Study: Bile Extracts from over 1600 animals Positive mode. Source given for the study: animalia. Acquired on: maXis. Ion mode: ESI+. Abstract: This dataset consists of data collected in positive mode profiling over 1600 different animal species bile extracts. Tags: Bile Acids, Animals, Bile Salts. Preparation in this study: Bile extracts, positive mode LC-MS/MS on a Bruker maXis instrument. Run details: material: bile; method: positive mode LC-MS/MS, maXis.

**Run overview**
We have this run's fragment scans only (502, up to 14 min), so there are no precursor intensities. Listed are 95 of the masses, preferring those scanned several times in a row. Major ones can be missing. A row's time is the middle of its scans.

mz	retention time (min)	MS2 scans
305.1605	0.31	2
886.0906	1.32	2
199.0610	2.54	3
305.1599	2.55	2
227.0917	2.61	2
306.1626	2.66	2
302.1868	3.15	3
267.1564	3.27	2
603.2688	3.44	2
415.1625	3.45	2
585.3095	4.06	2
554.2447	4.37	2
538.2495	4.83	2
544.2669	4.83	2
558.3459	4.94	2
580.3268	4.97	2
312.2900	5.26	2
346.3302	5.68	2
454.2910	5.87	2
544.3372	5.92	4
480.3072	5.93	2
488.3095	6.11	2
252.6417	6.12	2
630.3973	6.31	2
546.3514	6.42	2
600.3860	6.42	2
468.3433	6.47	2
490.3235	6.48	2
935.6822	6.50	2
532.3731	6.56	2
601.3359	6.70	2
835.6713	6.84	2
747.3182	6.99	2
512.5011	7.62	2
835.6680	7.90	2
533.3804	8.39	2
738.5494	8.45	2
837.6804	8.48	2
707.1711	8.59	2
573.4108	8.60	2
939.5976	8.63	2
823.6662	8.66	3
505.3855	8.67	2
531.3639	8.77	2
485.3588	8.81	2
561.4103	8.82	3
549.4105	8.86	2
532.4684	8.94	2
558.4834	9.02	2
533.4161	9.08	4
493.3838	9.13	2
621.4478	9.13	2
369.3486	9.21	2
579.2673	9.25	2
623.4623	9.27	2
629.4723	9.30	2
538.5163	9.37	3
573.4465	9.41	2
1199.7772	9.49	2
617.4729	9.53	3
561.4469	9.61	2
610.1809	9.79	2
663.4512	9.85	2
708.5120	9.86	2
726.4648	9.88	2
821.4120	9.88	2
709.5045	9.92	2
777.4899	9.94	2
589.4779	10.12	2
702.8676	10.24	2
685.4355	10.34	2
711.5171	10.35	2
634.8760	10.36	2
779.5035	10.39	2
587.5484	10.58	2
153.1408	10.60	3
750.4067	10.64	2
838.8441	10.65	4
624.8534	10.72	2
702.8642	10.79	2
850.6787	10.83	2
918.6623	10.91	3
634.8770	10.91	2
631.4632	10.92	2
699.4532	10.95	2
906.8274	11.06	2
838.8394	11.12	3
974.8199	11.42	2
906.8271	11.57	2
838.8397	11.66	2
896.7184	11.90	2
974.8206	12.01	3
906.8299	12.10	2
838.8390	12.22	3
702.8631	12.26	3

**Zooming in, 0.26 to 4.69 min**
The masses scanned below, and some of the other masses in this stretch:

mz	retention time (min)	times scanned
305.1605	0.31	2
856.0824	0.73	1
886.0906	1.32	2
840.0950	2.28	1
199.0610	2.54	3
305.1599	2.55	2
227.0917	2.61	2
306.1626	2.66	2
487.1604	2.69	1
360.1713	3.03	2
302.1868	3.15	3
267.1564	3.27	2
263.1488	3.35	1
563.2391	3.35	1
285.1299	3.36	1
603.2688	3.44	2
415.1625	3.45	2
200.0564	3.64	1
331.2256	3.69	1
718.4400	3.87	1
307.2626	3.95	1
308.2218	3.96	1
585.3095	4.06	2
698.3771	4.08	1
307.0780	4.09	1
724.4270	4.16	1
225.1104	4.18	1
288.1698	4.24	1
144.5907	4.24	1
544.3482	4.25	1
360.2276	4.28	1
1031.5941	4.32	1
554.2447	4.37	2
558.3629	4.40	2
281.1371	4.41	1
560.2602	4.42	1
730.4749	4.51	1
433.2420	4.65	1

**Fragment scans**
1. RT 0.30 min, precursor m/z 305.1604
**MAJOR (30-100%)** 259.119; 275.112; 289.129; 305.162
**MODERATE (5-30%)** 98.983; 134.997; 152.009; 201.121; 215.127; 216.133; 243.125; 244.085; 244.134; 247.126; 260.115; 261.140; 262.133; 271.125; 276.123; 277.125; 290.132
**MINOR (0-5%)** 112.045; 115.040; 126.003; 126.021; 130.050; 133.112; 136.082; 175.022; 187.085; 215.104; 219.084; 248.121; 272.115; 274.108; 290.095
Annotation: C15H21N4O3+; most likely C15H20N4O3 as [M+H]+. No structure assigned. Estimated probability 0.93.
Assigned peaks:
  305.162 C15H21N4O3+ (precursor)
  289.129 C14H17N4O3+
  275.112 C13H15N4O3+
  259.119 C13H15N4O2+
  216.133 C9H18N3O3+
  215.127 C12H15N4+
  187.085 C11H11N2O+
  130.050 C5H8NO3+
Structure candidates for C15H20N4O3 [M+H]+, most likely first:
  COc1cc(Cc2c(C)nc(N)nc2N)cc(OC)c1OC, p=0.20
  COc1cc(Nc2cc(N(C)C)ncn2)cc(OC)c1OC, p=0.06
  CNc1ncc(Cc2cc(OC)c(OC)c(OC)c2)c(N)n1, p=0.06
  none of these, p=0.68

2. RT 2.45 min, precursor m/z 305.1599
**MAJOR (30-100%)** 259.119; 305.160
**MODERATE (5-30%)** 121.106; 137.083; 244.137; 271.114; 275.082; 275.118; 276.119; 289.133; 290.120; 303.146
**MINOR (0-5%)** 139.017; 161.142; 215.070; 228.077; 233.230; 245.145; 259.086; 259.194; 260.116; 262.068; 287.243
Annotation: Composition C15H21N4O3+; not identified further. A better scan would help confirm this.

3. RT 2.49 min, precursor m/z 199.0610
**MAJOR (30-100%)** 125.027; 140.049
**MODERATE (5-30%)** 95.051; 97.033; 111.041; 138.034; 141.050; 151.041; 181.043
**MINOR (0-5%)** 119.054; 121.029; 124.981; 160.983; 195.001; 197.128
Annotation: Ranked ion formulas (unconfirmed): C10H7N4O+ 0.35. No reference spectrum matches.

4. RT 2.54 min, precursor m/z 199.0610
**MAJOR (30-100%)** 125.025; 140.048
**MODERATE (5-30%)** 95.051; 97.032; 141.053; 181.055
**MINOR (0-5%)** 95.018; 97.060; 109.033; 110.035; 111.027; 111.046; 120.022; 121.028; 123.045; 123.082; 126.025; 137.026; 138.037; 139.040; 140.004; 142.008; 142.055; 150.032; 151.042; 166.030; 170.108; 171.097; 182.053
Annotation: Ranked ion formulas (unconfirmed): C10H7N4O+ 0.20. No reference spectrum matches.

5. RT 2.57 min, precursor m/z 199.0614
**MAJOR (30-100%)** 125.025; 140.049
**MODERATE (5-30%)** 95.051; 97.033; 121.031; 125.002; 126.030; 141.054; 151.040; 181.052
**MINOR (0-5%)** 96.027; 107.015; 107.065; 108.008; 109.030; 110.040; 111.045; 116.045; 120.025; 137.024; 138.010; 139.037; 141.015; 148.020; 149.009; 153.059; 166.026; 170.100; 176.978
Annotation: Precursor loses H2O to 181.052. Ranked ion formulas (unconfirmed): C10H7N4O+ 0.30. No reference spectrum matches.

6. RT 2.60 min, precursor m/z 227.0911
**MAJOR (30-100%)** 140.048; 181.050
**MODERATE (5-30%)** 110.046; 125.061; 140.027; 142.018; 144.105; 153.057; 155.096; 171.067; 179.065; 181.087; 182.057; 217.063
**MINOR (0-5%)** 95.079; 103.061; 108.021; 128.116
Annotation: Ion formula probably C11H15O5+. The call may need more than this one scan. Estimated probability 0.75.
Assigned peaks:
  181.087 C10H13O3+
  181.050 C9H9O4+
Structure candidates for C11H14O5 [M+H]+, most likely first:
  COc1cc(C(=O)CCO)cc(OC)c1O, p=0.35
  3-hydroxy-1-(3-hydroxy-4,5-dimethoxyphenyl)propan-1-one, COc1cc(C(=O)CCO)cc(O)c1OC, p=0.03
  none of these, p=0.62

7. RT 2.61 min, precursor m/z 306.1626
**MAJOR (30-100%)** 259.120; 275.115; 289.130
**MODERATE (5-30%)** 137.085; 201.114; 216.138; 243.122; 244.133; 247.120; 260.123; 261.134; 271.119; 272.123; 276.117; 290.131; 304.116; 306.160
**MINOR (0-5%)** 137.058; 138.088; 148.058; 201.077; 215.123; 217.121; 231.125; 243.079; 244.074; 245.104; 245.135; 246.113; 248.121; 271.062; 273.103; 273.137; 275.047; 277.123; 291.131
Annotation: C15H21N4O3+; most likely C15H20N4O3 as [M+H]+. No structure assigned. What was isolated is the M+1 isotope of that ion. Estimated probability 0.82.

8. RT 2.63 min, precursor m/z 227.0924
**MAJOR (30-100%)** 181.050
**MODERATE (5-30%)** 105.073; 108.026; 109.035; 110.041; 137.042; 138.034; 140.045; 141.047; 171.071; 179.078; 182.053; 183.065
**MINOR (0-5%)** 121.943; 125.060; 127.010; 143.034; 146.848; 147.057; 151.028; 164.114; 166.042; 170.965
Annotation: C11H15O5+; most likely C11H14O5 as [M+H]+. No structure assigned. A better scan would help confirm this. Estimated probability 0.90.
Assigned peaks:
  183.065 C9H11O4+
  181.050 C9H9O4+
  143.034 C6H7O4+
  125.060 C7H9O2+
Structure candidates for C11H14O5 [M+H]+, most likely first:
  COc1cc(C(=O)CCO)cc(OC)c1O, p=0.40
  3-hydroxy-1-(3-hydroxy-4,5-dimethoxyphenyl)propan-1-one, COc1cc(C(=O)CCO)cc(O)c1OC, p=0.03
  none of these, p=0.57

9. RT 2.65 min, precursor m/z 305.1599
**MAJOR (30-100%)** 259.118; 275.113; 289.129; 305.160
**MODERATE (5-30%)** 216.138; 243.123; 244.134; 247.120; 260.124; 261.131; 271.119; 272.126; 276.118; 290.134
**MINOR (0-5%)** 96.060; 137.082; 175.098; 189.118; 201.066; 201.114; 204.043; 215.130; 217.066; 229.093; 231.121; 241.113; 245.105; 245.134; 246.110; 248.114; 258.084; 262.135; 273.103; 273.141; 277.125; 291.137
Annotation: C15H21N4O3+; most likely C15H20N4O3 as [M+H]+. No structure assigned. Estimated probability 0.97.
Assigned peaks:
  305.160 C15H21N4O3+ (precursor)
  289.129 C14H17N4O3+
  275.113 C13H15N4O3+
  271.119 C14H15N4O2+
  259.118 C13H15N4O2+
  243.123 C13H15N4O+
  216.138 C14H18NO+
  215.130 C12H15N4+
  201.114 C11H13N4+
  137.082 C6H9N4+
Structure candidates for C15H20N4O3 [M+H]+, most likely first:
  COc1cc(Cc2c(C)nc(N)nc2N)cc(OC)c1OC, p=0.20
  COc1cc(Nc2cc(N(C)C)ncn2)cc(OC)c1OC, p=0.06
  CNc1ncc(Cc2cc(OC)c(OC)c(OC)c2)c(N)n1, p=0.06
  none of these, p=0.68

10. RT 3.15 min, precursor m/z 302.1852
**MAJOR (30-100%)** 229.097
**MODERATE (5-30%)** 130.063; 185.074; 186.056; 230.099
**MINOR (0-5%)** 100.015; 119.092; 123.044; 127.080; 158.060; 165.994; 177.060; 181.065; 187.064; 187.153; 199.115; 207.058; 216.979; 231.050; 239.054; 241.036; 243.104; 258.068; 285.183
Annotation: Ranked ion formulas (unconfirmed): C17H24N3O2+ 0.53; C15H29NO3P+ 0.09. Top candidate: [M+H]+ of C17H23N3O2. Under C17H24N3O2+: fragment formulas: 229.097 C13H13N2O2+, 186.056 C11H8NO2+, 158.060 C10H8NO+, 130.063 C9H8N+. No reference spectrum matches.

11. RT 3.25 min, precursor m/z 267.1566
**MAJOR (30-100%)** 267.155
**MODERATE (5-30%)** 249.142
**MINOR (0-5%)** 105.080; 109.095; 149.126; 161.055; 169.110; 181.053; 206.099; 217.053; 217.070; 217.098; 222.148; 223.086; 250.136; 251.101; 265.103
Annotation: Ion formula probably C13H24NaO4+. A better scan would help confirm this.

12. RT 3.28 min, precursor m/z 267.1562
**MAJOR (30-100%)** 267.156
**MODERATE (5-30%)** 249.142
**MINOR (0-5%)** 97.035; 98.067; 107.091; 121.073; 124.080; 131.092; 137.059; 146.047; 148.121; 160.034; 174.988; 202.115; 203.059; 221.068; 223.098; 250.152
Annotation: Ion formula probably C13H24NaO4+. A better scan would help confirm this.

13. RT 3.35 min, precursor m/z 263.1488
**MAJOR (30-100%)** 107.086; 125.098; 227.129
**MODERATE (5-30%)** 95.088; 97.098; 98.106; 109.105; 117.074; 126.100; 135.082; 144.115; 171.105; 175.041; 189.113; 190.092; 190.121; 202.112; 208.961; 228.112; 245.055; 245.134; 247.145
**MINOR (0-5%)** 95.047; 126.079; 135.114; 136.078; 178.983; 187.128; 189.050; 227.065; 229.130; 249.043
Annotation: Composition C12H23O6+; not identified further. A better scan would help confirm this. Some main peaks are unassigned, so the spectrum may be mixed.

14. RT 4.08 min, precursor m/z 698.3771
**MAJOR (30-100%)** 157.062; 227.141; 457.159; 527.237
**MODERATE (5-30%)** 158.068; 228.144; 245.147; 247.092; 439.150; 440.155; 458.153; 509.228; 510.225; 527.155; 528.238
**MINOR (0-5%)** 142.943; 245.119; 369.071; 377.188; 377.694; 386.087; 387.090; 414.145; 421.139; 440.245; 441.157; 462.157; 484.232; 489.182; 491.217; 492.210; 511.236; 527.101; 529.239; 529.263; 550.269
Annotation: No confident formula. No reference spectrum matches.

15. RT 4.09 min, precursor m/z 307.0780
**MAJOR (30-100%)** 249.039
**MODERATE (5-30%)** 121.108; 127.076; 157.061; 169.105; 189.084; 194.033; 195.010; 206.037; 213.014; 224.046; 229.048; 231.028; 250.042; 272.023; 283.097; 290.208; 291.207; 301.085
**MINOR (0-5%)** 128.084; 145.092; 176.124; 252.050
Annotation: No confident formula. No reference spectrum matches.

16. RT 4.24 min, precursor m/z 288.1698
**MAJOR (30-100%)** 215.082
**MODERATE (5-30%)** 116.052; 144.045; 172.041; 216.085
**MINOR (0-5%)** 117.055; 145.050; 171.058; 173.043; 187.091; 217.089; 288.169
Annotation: C16H22N3O2+; most likely C16H21N3O2 as [M+H]+. No structure assigned. Estimated probability 0.96.
Assigned peaks:
  288.169 C16H22N3O2+ (precursor)
  215.082 C12H11N2O2+
  172.041 C10H6NO2+
  144.045 C9H6NO+
Structure candidates for C16H21N3O2 [M+H]+, most likely first:
  N-[2-(diethylamino)ethyl]-2-oxo-1H-quinoline-4-carboxamide, CCN(CC)CCNC(=O)c1cc(=O)[nH]c2ccccc12, p=0.46
  none of these, p=0.54

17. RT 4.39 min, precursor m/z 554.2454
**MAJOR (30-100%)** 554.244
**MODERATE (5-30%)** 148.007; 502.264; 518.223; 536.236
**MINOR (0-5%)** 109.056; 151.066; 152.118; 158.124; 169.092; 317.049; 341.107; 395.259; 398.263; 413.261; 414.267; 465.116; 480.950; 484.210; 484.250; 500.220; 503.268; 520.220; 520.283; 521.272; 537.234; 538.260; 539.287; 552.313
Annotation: Ion formula probably C29H36N3O8+. A better scan would help confirm this.

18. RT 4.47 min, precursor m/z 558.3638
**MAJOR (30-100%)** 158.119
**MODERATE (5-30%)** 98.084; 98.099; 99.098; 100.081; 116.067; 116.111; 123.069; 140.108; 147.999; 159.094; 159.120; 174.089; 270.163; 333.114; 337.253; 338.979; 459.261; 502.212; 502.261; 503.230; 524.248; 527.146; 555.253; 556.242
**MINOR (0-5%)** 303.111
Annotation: Ion formula probably C29H52NO9+. Some main peaks are unassigned, so the spectrum may be mixed.

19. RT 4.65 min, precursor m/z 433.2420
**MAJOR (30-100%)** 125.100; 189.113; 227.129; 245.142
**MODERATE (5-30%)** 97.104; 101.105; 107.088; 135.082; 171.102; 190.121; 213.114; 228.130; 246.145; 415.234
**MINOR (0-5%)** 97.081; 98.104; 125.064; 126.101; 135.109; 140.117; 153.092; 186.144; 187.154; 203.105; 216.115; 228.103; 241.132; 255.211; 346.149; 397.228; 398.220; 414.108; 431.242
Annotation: Ion formula probably C21H37O9+.
Assigned peaks:
  415.234 C21H35O8+
  255.211 C19H27+
  227.129 C12H19O4+
  213.114 C11H17O4+
  189.113 C9H17O4+
  171.102 C9H15O3+
  153.092 C9H13O2+
  135.082 C9H11O+

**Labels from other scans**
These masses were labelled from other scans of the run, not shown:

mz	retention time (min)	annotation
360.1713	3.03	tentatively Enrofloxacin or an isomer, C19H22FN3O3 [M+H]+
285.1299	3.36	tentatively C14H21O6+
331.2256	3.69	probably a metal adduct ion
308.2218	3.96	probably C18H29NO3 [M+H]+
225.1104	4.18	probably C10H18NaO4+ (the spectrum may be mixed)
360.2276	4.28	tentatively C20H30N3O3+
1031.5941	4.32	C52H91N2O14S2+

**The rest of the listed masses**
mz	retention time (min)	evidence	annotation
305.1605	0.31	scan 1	probably C15H20N4O3 [M+H]+
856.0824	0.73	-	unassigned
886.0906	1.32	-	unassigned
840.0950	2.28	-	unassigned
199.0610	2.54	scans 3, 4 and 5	unassigned
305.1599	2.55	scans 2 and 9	probably C15H20N4O3 [M+H]+
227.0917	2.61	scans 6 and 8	probably C11H14O5 [M+H]+
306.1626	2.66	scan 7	perhaps an isotope peak of C15H21N4O3+
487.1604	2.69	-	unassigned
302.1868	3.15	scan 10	unassigned
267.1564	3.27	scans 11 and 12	tentatively C13H24NaO4+
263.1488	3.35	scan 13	probably C12H23O6+ (the spectrum may be mixed)
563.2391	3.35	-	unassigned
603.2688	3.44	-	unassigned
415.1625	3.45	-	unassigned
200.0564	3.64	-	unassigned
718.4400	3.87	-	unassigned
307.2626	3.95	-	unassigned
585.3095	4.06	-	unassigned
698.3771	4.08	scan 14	unassigned
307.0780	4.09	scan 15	unassigned
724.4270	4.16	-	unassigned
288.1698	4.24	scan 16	probably C16H21N3O2 [M+H]+
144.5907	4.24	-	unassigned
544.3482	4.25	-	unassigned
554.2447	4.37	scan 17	tentatively C29H36N3O8+
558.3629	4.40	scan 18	tentatively C29H52NO9+ (the spectrum may be mixed)
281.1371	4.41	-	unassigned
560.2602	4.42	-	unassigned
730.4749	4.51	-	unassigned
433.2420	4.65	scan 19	tentatively C21H37O9+